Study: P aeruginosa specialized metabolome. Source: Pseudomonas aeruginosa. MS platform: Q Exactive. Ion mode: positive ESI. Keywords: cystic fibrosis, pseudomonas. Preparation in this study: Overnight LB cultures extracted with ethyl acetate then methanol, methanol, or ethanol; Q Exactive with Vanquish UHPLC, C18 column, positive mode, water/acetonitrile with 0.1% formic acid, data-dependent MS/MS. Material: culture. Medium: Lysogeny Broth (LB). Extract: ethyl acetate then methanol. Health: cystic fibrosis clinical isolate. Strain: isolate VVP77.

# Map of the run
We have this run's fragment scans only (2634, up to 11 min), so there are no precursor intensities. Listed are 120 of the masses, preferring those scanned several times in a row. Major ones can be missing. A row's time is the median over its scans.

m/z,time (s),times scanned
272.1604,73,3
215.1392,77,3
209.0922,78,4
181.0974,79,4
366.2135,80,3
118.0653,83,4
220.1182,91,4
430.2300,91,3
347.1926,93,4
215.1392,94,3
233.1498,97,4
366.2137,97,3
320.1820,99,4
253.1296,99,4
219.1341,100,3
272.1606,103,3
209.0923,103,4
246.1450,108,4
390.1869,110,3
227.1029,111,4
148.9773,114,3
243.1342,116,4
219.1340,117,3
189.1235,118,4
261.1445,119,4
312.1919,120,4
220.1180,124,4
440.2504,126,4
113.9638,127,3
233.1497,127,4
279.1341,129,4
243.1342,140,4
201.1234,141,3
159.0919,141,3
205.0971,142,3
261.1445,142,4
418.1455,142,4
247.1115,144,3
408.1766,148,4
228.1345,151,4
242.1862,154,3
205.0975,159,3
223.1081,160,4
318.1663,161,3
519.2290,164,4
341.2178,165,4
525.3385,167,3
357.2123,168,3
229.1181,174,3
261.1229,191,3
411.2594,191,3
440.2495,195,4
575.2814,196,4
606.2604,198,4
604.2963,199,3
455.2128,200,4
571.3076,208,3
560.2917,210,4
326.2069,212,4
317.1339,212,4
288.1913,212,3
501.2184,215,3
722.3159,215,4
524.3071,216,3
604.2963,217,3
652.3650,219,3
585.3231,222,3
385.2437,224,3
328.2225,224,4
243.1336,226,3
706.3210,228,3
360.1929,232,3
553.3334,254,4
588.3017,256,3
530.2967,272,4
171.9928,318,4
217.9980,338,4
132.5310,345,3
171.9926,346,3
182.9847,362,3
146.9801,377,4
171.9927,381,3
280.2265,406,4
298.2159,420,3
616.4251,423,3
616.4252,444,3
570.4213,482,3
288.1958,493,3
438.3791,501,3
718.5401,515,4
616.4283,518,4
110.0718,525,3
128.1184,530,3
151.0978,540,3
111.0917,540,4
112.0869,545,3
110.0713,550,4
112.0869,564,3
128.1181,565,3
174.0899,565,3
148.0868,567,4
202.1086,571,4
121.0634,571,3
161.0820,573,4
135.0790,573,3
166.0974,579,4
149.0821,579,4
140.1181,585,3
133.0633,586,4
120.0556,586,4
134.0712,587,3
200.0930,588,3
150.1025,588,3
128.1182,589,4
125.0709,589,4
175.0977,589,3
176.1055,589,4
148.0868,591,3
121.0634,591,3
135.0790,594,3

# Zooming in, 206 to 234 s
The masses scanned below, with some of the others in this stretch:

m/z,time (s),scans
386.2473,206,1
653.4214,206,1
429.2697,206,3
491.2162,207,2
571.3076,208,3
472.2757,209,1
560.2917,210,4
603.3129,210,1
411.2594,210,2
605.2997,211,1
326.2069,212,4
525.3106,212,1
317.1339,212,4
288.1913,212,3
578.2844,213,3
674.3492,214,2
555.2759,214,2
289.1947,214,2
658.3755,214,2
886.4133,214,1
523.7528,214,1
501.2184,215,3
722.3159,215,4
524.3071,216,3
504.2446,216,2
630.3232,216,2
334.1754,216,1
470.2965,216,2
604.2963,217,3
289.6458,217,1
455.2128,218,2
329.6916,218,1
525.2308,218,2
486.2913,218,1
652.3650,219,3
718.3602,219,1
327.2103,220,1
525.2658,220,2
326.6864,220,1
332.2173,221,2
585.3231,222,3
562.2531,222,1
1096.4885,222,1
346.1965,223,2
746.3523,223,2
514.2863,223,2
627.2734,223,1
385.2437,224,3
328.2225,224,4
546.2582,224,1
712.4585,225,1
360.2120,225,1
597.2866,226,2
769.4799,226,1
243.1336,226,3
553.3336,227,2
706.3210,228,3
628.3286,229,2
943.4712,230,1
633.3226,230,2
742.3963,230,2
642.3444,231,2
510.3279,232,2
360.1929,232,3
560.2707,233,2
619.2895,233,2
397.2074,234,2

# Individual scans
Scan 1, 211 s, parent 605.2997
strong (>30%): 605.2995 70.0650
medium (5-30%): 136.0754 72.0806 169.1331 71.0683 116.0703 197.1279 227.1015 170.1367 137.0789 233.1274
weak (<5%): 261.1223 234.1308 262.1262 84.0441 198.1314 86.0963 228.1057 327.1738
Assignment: [M+H]+ of C29H41N5O9; a weak lead is beta-casochemotide-1, CC(C)C(NC(=O)C1CCCN1C(=O)C(N)Cc1ccc(O)cc1)C(=O)NC(CCC(=O)O)C(=O)N1CCCC1C(=O)O or something close to it. Likely class: Polypeptides. The selected precursor is its M+1 isotope peak.

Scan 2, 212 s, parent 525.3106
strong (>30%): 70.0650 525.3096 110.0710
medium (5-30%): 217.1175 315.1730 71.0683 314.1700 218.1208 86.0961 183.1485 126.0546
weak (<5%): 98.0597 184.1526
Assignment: C25H42N5O7+; most likely C25H41N5O7 as [M+H]+. No structure assigned. Likely class: Polypeptides. The selected precursor is its M+1 isotope peak.

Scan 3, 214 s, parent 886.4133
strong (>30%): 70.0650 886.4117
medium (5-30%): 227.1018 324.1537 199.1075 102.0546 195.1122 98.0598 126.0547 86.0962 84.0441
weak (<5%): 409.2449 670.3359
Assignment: Low-mass fragments fit 102.0546 C4H8NO2+, 86.0962 C5H12N+, 84.0441 C4H6NO+, 70.0650 C4H8N+. Often a marker: 70.0650 (proline immonium); isomers are possible. No formula scored well. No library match.

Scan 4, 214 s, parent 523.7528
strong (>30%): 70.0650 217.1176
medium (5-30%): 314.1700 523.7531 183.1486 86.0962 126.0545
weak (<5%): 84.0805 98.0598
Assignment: Low-mass fragments fit 86.0962 C5H12N+, 70.0650 C4H8N+. Often a marker: 70.0650 (proline immonium); isomers are possible. No formula scored well. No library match.

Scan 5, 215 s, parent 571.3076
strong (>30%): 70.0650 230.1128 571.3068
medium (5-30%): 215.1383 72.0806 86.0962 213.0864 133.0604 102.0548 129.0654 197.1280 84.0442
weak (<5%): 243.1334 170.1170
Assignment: Low-mass fragments fit 129.0654 C5H9N2O2+, 102.0548 C4H8NO2+, 86.0962 C5H12N+, 84.0442 C4H6NO+, 72.0806 C4H10N+, 70.0650 C4H8N+. Often a marker: 86.0962 (leucine or isoleucine immonium), 70.0650 (proline immonium); isomers are possible. Tentative formulas, best first: C25H43N6O9+, score 0.21. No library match.

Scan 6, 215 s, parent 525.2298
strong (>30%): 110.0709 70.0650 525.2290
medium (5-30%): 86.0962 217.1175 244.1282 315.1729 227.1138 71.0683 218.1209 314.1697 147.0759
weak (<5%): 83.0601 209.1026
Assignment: C22H33N6O9+; most likely C22H32N6O9 as [M+H]+. No structure assigned.
Peak formulas, by exact mass: 70.0650: C4H8N+; 83.0601: C4H7N2+; 86.0962: C5H12N+; 110.0709: C5H8N3+; 147.0759: C5H11N2O3+; 217.1175: C9H17N2O4+; 227.1138: C9H15N4O3+; 244.1282: C10H18N3O4+; 314.1697: C14H24N3O5+; 525.2290: C22H33N6O9+ precursor

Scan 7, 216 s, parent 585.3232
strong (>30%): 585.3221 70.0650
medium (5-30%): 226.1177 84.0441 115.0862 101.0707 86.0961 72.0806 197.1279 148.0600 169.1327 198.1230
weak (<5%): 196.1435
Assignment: [M+H]+ of C26H44N6O9; a weak lead is CC(C)CC(NC(=O)C(CCC(N)=O)NC(=O)C1CCCN1C(=O)C(N)C(C)C)C(=O)NC(CCC(=O)O)C(=O)O or something close to it. Likely class: Polypeptides.
Ranked candidates for C26H44N6O9 [M+H]+: CC(C)CC(NC(=O)C(CCC(N)=O)NC(=O)C1CCCN1C(=O)C(N)C(C)C)C(=O)NC(CCC(=O)O)C(=O)O (36%); none of these (64%)
Peak formulas, by exact mass: 70.0650: C4H8N+; 72.0806: C4H10N+; 84.0441: C4H6NO+; 86.0961: C5H12N+; 101.0707: C4H9N2O+; 115.0862: C5H11N2O+; 148.0600: C5H10NO4+; 169.1327: C9H17N2O+; 196.1435: C10H18N3O+; 197.1279: C10H17N2O2+; 198.1230: C9H16N3O2+; 226.1177: C10H16N3O3+; 585.3221: C26H45N6O9+ precursor

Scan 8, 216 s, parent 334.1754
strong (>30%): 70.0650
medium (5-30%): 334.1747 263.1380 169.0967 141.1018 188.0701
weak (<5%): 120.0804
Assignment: [M+H]+ of C17H23N3O4; probably Ala-Pro-Phe, CC(N)C(=O)N1CCCC1C(=O)NC(Cc1ccccc1)C(=O)O or a near isomer. Likely class: Polypeptides.
Peak formulas, by exact mass: 70.0650: C4H8N+; 120.0804: C8H10N+; 141.1018: C7H13N2O+; 169.0967: C8H13N2O2+; 188.0701: C11H10NO2+; 263.1380: C14H19N2O3+; 334.1747: C17H24N3O4+ precursor

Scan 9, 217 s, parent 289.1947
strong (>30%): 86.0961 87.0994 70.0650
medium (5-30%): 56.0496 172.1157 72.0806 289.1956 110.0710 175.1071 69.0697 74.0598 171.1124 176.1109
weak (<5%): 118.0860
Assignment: C13H26N3O4+; most likely C13H25N3O4 as [M+H]+. No structure assigned. Likely class: Polypeptides. The selected precursor is its M+1 isotope peak.

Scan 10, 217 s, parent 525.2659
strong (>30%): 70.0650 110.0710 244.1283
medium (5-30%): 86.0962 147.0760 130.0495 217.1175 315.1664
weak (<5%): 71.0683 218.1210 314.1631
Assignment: C23H37N6O8+; most likely C23H36N6O8 as [M+H]+. No structure assigned. Likely class: Polypeptides.
Ranked candidates for C23H36N6O8 [M+H]+: CC(C)CC(NC(=O)CNC(=O)C1CCC(=O)N1)C(=O)N1CCCC1C(=O)NC(CCC(N)=O)C(=O)O (in silico) (9%); CCC(C)C(NC(=O)CNC(=O)C1CCC(=O)N1)C(=O)N1CCCC1C(=O)NC(CCC(N)=O)C(=O)O (in silico) (4%); none of these (87%)
Peak formulas, by exact mass: 70.0650: C4H8N+; 86.0962: C5H12N+; 110.0710: C5H8N3+; 130.0495: C5H8NO3+; 147.0760: C5H11N2O3+; 217.1175: C9H17N2O4+; 244.1283: C10H18N3O4+; 314.1631: C21H20N3+; 315.1664: C13H23N4O5+

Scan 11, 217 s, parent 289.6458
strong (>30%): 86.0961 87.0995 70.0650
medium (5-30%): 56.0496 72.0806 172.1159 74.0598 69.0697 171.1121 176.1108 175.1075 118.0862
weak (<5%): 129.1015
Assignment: Low-mass fragments fit 86.0961 C5H12N+, 74.0598 C3H8NO+, 72.0806 C4H10N+, 70.0650 C4H8N+, 69.0697 C5H9+, 56.0496 C3H6N+. Often a marker: 86.0961 (leucine or isoleucine immonium), 70.0650 (proline immonium); isomers are possible. No formula scored well. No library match.

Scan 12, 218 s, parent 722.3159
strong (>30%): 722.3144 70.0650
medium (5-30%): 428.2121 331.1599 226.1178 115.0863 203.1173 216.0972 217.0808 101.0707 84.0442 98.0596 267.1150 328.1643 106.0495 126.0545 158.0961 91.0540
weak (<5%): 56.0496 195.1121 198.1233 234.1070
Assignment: C32H48N7O10S+; most likely C32H47N7O10S as [M+H]+. No structure assigned. Likely class: Polypeptides.
Ranked candidates for C32H47N7O10S [M+H]+: CS(=O)CCC(N)C(=O)NC(Cc1ccccc1)C(=O)N1CCCC1C(=O)N1CCCC1C(=O)NC(CCC(N)=O)C(=O)NC(CO)C(=O)O (in silico) (19%); none of these (81%)
Peak formulas, by exact mass: 56.0496: C3H6N+; 70.0650: C4H8N+; 84.0442: C4H6NO+; 91.0540: C7H7+; 98.0596: C5H8NO+; 101.0707: C4H9N2O+; 106.0495: C3H8NO3+; 115.0863: C5H11N2O+; 126.0545: C6H8NO2+; 158.0961: C11H12N+; 195.1121: C10H15N2O2+; 198.1233: C9H16N3O2+; 203.1173: C12H15N2O+; 216.0972: C8H14N3O4+; 217.0808: C8H13N2O5+; 226.1178: C10H16N3O3+; 722.3144: C32H48N7O10S+ precursor

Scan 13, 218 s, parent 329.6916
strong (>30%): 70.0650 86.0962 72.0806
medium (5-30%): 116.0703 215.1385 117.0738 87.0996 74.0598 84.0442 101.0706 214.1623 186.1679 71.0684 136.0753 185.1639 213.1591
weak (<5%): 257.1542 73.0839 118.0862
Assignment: Low-mass fragments fit 116.0703 C5H10NO2+, 101.0706 C4H9N2O+, 86.0962 C5H12N+, 84.0442 C4H6NO+, 74.0598 C3H8NO+, 72.0806 C4H10N+, 70.0650 C4H8N+. Often a marker: 86.0962 (leucine or isoleucine immonium), 70.0650 (proline immonium); isomers are possible. No formula scored well. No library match.

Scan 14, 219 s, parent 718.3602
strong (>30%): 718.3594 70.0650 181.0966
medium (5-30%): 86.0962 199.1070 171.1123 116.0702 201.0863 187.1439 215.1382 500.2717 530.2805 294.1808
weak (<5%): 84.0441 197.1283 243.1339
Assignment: C30H52N7O13+; most likely C30H51N7O13 as [M+H]+. No structure assigned.
Peak formulas, by exact mass: 70.0650: C4H8N+; 84.0441: C4H6NO+; 86.0962: C5H12N+; 116.0702: C5H10NO2+; 171.1123: C8H15N2O2+; 181.0966: C9H13N2O2+; 187.1439: C9H19N2O2+; 197.1283: C10H17N2O2+; 199.1070: C9H15N2O3+; 201.0863: C8H13N2O4+; 215.1382: C10H19N2O3+; 294.1808: C15H24N3O3+; 718.3594: C30H52N7O13+ precursor

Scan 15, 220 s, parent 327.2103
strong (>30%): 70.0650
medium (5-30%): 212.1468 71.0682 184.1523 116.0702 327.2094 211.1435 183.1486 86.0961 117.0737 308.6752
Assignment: C16H28N3O4+; most likely C16H27N3O4 as [M+H]+. No structure assigned. The selected precursor is its M+1 isotope peak.

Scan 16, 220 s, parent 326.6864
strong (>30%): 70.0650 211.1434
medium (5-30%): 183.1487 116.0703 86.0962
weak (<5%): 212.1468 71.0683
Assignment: Low-mass fragments fit 116.0703 C5H10NO2+, 86.0962 C5H12N+, 70.0650 C4H8N+. Often a marker: 70.0650 (proline immonium); isomers are possible. No formula scored well. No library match.

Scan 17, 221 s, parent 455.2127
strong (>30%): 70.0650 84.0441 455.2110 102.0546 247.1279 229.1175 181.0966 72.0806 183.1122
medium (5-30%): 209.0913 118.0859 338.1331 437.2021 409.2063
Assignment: C20H31N4O8+; most likely C20H30N4O8 as [M+H]+. No structure assigned. Likely class: Polypeptides.
Ranked candidates for C20H32N4O9 [M+H-H2O]+: CC(C)C(NC(=O)C(CCC(=O)O)NC(=O)C1CCCN1C(=O)C(N)CCC(=O)O)C(=O)O (in silico) (10%); none of these (90%)
Peak formulas, by exact mass: 70.0650: C4H8N+; 72.0806: C4H10N+; 84.0441: C4H6NO+; 102.0546: C4H8NO2+; 118.0859: C5H12NO2+; 181.0966: C9H13N2O2+; 183.1122: C9H15N2O2+; 209.0913: C10H13N2O3+; 229.1175: C10H17N2O4+; 247.1279: C10H19N2O5+; 338.1331: C15H20N3O6+; 409.2063: C19H29N4O6+; 437.2021: C20H29N4O7+; 455.2110: C20H31N4O8+ precursor

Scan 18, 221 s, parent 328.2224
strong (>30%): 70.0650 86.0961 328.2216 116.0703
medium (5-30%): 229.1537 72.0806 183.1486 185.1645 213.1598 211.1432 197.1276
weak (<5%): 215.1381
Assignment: C16H30N3O4+; most likely C16H29N3O4 as [M+H]+. No structure assigned. Likely class: Carboxylic acids and derivatives.
Ranked candidates for C16H29N3O4 [M+H]+: Ile-Val-Pro, CCC(C)C(N)C(=O)NC(C(=O)N1CCCC1C(=O)O)C(C)C (14%); Leu-Val-Pro, CC(C)CC(N)C(=O)NC(C(=O)N1CCCC1C(=O)O)C(C)C (6%); Val-Ile-Pro, CCC(C)C(NC(=O)C(N)C(C)C)C(=O)N1CCCC1C(=O)O (6%); none of these (74%)
Peak formulas, by exact mass: 70.0650: C4H8N+; 72.0806: C4H10N+; 86.0961: C5H12N+; 116.0703: C5H10NO2+; 183.1486: C10H19N2O+; 185.1645: C10H21N2O+; 197.1276: C10H17N2O2+; 211.1432: C11H19N2O2+; 213.1598: C11H21N2O2+; 215.1381: C10H19N2O3+; 229.1537: C11H21N2O3+; 328.2216: C16H30N3O4+ precursor

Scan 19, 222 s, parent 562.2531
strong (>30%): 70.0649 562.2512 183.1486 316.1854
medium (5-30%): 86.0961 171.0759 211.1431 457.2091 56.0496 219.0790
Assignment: C23H40N5O9S+; most likely C23H39N5O9S as [M+H]+. No structure assigned.
Ranked candidates for C23H39N5O9S [M+H]+: CSCCC(NC(=O)C(N)CC(=O)O)C(=O)N1CCCC1C(=O)NC(CC(C)C)C(=O)NC(CO)C(=O)O (in silico) (11%); none of these (89%)
Peak formulas, by exact mass: 56.0496: C3H6N+; 70.0649: C4H8N+; 86.0961: C5H12N+; 171.0759: C7H11N2O3+; 183.1486: C10H19N2O+; 211.1431: C11H19N2O2+; 562.2512: C23H40N5O9S+ precursor

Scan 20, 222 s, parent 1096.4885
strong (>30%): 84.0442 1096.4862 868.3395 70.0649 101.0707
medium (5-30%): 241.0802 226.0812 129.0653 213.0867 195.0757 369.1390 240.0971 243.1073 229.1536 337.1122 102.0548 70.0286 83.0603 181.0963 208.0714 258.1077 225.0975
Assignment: Low-mass fragments fit 129.0653 C5H9N2O2+, 102.0548 C4H8NO2+, 101.0707 C4H9N2O+, 84.0442 C4H6NO+, 83.0603 C4H7N2+, 70.0649 C4H8N+, 70.0286 C3H4NO+. Often a marker: 84.0442 (glutamate or glutamine fragment), 70.0649 (proline immonium); isomers are possible. No formula scored well. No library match.

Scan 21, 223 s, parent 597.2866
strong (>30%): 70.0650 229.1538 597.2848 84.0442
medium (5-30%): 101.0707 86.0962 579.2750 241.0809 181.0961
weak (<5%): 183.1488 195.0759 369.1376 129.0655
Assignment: C26H41N6O10+; most likely C26H40N6O10 as [M+H]+. No structure assigned.
Peak formulas, by exact mass: 70.0650: C4H8N+; 84.0442: C4H6NO+; 86.0962: C5H12N+; 101.0707: C4H9N2O+; 129.0655: C5H9N2O2+; 181.0961: C9H13N2O2+; 183.1488: C10H19N2O+; 195.0759: C9H11N2O3+; 229.1538: C11H21N2O3+; 241.0809: C10H13N2O5+; 579.2750: C26H39N6O9+; 597.2848: C26H41N6O10+ precursor

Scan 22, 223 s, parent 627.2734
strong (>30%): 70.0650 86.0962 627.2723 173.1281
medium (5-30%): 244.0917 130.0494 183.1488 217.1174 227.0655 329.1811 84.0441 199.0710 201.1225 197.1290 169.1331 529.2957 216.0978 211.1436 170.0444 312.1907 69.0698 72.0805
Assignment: Best ion formula, uncertain: C23H44N6O12P+. This scan alone may not settle the call.
Peak formulas, by exact mass: 69.0698: C5H9+; 70.0650: C4H8N+; 72.0805: C4H10N+; 84.0441: C4H6NO+; 86.0962: C5H12N+; 130.0494: C5H8NO3+; 173.1281: C8H17N2O2+; 244.0917: C9H14N3O5+; 312.1907: C15H26N3O4+; 529.2957: C23H41N6O8+; 627.2723: C23H44N6O12P+ precursor

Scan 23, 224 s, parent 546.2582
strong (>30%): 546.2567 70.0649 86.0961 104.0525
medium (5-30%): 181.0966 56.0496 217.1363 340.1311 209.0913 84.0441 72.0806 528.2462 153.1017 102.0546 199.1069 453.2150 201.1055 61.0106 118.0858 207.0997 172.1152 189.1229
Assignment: Best ion formula, uncertain: C23H40N5O8S+.
Peak formulas, by exact mass: 56.0496: C3H6N+; 61.0106: C2H5S+; 70.0649: C4H8N+; 72.0806: C4H10N+; 84.0441: C4H6NO+; 86.0961: C5H12N+; 102.0546: C4H8NO2+; 104.0525: C4H10NS+; 118.0858: C5H12NO2+; 153.1017: C8H13N2O+; 172.1152: C9H18NS+; 181.0966: C9H13N2O2+; 189.1229: C8H17N2O3+; 199.1069: C9H15N2O3+; 201.1055: C9H17N2OS+; 209.0913: C10H13N2O3+; 217.1363: C10H21N2OS+; 340.1311: C15H22N3O4S+; 453.2150: C21H33N4O5S+; 528.2462: C23H38N5O7S+; 546.2567: C23H40N5O8S+ precursor

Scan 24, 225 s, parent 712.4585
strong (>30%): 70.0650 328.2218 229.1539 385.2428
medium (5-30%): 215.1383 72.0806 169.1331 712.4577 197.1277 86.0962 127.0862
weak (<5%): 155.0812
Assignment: C34H62N7O9+; most likely C34H61N7O9 as [M+H]+. No structure assigned.
Peak formulas, by exact mass: 70.0650: C4H8N+; 72.0806: C4H10N+; 86.0962: C5H12N+; 127.0862: C6H11N2O+; 155.0812: C7H11N2O2+; 169.1331: C9H17N2O+; 197.1277: C10H17N2O2+; 215.1383: C10H19N2O3+; 229.1539: C11H21N2O3+; 712.4577: C34H62N7O9+ precursor

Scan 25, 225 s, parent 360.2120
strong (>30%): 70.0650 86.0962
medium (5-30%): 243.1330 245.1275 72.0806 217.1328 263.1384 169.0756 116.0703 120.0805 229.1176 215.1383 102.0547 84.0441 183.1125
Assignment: C16H30N3O6+; most likely C16H29N3O6 as [M+H]+. No structure assigned.
Peak formulas, by exact mass: 70.0650: C4H8N+; 72.0806: C4H10N+; 84.0441: C4H6NO+; 86.0962: C5H12N+; 102.0547: C4H8NO2+; 116.0703: C5H10NO2+; 120.0805: C8H10N+; 169.0756: C11H9N2+; 183.1125: C9H15N2O2+; 215.1383: C10H19N2O3+; 217.1328: C13H17N2O+; 229.1176: C10H17N2O4+; 243.1330: C11H19N2O4+; 245.1275: C14H17N2O2+; 263.1384: C14H19N2O3+

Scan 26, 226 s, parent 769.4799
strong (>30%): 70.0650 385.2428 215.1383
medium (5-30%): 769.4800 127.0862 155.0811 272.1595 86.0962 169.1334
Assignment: Best ion formula, uncertain: C36H65N8O10+.
Peak formulas, by exact mass: 70.0650: C4H8N+; 86.0962: C5H12N+; 127.0862: C6H11N2O+; 155.0811: C7H11N2O2+; 169.1334: C9H17N2O+; 215.1383: C10H19N2O3+; 272.1595: C12H22N3O4+; 769.4800: C36H65N8O10+ precursor

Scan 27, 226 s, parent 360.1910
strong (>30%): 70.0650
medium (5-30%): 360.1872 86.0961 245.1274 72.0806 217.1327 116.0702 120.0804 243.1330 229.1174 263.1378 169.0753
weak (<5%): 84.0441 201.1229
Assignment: [M+H]+ of C19H25N3O4; probably Pro-Phe-Pro, O=C(NC(Cc1ccccc1)C(=O)N1CCCC1C(=O)O)C1CCCN1 or a near isomer. Likely class: Polypeptides.
Peak formulas, by exact mass: 70.0650: C4H8N+; 72.0806: C4H10N+; 84.0441: C4H6NO+; 86.0961: C5H12N+; 116.0702: C5H10NO2+; 120.0804: C8H10N+; 169.0753: C11H9N2+; 201.1229: C9H17N2O3+; 217.1327: C13H17N2O+; 229.1174: C10H17N2O4+; 243.1330: C11H19N2O4+; 245.1274: C14H17N2O2+; 263.1378: C14H19N2O3+; 360.1872: C19H26N3O4+ precursor

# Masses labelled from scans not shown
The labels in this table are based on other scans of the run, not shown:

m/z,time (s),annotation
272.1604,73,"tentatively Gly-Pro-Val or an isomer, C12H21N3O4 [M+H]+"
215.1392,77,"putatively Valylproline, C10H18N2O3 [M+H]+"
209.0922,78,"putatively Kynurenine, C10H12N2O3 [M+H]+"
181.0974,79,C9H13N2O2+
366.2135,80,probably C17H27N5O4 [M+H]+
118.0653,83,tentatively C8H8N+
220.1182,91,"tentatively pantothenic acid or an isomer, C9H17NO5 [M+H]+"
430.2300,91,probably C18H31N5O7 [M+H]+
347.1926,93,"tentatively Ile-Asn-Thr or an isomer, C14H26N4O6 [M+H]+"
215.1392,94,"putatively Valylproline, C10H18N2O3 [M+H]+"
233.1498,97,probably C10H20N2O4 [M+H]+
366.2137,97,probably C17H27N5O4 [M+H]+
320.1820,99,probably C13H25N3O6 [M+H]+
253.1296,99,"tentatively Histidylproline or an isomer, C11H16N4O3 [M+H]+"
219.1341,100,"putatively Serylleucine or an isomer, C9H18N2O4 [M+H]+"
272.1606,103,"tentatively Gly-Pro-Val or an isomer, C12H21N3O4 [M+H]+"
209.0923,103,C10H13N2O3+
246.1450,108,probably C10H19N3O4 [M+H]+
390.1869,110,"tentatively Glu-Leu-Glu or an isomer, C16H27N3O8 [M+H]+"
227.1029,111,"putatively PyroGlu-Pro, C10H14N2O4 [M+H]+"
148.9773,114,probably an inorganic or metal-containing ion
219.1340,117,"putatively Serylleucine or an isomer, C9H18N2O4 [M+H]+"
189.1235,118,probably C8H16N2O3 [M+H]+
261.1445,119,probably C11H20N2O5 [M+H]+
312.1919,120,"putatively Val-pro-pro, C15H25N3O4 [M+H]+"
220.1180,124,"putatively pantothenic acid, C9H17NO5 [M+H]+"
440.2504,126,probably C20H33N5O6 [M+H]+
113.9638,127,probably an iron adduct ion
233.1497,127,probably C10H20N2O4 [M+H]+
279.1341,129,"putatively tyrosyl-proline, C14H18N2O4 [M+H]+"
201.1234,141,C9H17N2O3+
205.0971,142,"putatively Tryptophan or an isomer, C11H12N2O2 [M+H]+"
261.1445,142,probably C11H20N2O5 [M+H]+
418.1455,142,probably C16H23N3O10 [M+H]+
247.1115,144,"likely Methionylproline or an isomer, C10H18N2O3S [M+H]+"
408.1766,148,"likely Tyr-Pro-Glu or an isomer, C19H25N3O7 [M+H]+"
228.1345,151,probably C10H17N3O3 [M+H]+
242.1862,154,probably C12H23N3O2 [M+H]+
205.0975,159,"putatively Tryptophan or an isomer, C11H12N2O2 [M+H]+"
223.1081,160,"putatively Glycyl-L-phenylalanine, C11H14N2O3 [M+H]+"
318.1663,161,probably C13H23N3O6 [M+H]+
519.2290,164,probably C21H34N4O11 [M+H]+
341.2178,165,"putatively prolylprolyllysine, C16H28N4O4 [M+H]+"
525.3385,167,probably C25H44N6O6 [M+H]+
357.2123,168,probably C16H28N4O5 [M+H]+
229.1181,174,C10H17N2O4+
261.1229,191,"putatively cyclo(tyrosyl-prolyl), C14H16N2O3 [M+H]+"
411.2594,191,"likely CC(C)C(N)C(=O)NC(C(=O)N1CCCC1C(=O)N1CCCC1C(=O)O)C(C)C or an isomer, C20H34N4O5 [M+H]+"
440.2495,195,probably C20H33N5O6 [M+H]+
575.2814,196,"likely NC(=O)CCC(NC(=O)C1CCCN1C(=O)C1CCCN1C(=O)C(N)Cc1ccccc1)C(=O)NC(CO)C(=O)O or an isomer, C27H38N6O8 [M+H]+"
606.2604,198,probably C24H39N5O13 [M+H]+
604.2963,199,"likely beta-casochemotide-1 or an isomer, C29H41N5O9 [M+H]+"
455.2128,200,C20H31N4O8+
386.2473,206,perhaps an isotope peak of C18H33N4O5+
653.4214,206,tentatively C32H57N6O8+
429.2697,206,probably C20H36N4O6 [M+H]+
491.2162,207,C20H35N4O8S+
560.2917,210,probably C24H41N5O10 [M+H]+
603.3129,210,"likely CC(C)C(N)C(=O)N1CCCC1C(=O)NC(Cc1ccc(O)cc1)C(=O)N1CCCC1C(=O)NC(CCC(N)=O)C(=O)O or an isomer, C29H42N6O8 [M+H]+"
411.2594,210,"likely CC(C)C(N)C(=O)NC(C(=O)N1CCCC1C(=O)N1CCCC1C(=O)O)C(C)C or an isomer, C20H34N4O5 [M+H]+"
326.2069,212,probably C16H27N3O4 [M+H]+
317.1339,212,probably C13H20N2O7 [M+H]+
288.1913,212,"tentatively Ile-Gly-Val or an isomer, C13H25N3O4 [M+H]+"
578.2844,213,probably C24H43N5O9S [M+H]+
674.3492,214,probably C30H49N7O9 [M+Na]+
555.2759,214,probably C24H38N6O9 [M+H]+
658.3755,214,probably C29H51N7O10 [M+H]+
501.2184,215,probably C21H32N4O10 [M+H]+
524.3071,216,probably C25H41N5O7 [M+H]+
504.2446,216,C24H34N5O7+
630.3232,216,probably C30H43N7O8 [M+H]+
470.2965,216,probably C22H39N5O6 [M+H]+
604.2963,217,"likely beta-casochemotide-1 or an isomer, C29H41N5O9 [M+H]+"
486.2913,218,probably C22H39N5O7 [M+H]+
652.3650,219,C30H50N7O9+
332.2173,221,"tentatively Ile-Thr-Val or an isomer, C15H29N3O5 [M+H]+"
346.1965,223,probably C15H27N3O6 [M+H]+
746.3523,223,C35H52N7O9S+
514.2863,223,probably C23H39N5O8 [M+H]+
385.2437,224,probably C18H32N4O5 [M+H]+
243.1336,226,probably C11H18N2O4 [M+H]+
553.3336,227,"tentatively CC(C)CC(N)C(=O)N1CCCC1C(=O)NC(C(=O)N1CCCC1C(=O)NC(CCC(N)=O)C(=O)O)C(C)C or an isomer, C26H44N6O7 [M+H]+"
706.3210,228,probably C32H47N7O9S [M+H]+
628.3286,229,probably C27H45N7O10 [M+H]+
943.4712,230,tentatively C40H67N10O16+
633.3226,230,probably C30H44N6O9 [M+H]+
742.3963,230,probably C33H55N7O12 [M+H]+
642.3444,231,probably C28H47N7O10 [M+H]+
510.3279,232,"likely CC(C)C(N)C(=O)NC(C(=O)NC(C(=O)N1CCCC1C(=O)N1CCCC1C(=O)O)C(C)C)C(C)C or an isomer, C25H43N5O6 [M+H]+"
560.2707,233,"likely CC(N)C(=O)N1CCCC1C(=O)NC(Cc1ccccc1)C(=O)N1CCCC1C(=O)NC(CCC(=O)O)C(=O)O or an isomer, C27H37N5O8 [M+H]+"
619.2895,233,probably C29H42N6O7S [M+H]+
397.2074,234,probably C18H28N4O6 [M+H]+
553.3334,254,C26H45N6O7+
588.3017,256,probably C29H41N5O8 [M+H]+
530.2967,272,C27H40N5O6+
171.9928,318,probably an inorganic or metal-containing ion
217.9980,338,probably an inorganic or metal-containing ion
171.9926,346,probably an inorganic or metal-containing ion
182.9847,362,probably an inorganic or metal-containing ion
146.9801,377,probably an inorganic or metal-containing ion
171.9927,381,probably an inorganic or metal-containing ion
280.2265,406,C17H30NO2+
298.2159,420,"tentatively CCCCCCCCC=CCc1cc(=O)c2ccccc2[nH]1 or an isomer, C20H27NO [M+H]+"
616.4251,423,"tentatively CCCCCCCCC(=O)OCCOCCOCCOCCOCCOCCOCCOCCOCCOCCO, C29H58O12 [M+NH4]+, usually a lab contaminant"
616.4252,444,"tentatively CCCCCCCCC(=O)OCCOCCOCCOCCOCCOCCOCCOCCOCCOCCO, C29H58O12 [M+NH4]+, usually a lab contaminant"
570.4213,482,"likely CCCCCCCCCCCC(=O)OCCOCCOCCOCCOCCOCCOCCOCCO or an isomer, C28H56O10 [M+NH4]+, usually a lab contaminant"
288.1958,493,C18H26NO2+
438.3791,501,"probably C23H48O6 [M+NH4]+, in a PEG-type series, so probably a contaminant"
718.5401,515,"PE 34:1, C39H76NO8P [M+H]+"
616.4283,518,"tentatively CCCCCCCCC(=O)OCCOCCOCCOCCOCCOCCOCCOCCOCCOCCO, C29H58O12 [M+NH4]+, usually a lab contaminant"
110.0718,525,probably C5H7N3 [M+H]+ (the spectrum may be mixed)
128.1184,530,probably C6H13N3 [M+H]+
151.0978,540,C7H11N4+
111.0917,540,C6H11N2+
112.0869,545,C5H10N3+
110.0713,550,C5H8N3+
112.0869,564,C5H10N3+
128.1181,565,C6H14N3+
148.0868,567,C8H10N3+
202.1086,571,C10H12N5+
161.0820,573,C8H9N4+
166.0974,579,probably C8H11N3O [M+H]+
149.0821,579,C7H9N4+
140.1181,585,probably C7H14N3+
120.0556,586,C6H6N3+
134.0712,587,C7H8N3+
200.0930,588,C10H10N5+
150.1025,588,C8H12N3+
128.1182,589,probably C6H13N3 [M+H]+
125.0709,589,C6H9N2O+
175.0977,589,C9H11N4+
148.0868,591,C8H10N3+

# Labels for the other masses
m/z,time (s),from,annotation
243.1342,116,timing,probably [M+H-H2O]+ of the molecule that gives 261.1445 (C11H20N2O5)
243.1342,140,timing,probably [M+H-H2O]+ of the molecule that gives 261.1445 (C11H20N2O5)
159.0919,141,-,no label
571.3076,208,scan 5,no label
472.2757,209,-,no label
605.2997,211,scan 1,perhaps an isotope peak of C29H42N5O9+
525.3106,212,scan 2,perhaps an isotope peak of C25H42N5O7+
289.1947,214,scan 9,perhaps an isotope peak of C13H26N3O4+
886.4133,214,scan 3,no label
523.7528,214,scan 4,no label
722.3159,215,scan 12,probably C32H47N7O10S [M+H]+
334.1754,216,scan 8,"likely Ala-Pro-Phe or an isomer, C17H23N3O4 [M+H]+"
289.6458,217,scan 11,no label
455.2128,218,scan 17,probably C20H30N4O8 [M+H]+
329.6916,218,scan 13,no label
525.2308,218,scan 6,probably C22H32N6O9 [M+H]+
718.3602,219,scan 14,probably C30H51N7O13 [M+H]+
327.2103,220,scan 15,perhaps an isotope peak of C16H28N3O4+
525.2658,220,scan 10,probably C23H36N6O8 [M+H]+
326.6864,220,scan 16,no label
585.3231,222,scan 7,"tentatively CC(C)CC(NC(=O)C(CCC(N)=O)NC(=O)C1CCCN1C(=O)C(N)C(C)C)C(=O)NC(CCC(=O)O)C(=O)O or an isomer, C26H44N6O9 [M+H]+"
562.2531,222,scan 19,probably C23H39N5O9S [M+H]+
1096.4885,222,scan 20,no label
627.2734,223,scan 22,tentatively C23H44N6O12P+
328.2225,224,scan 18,probably C16H29N3O4 [M+H]+
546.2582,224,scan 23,tentatively C23H40N5O8S+
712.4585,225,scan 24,probably C34H61N7O9 [M+H]+
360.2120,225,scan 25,probably C16H29N3O6 [M+H]+
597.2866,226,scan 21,probably C26H40N6O10 [M+H]+
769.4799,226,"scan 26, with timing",probably [2M+H]+ of the molecule that gives 385.2437 (C18H32N4O5)
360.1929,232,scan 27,"likely Pro-Phe-Pro or an isomer, C19H25N3O4 [M+H]+"
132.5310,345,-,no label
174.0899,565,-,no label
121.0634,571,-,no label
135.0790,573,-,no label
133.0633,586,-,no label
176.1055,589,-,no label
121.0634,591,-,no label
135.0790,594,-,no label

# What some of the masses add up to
- At 119 s, 2 masses probably come from one molecule, C11H20N2O5: 261.1445 [M+H]+ and 243.1342 [M+H-H2O]+.
- At 142 s, 2 masses probably come from one molecule, C11H20N2O5: 261.1445 [M+H]+ and 243.1342 [M+H-H2O]+.
- At 224 s, 2 masses probably come from one molecule, C18H32N4O5: 385.2437 [M+H]+ and 769.4799 [2M+H]+.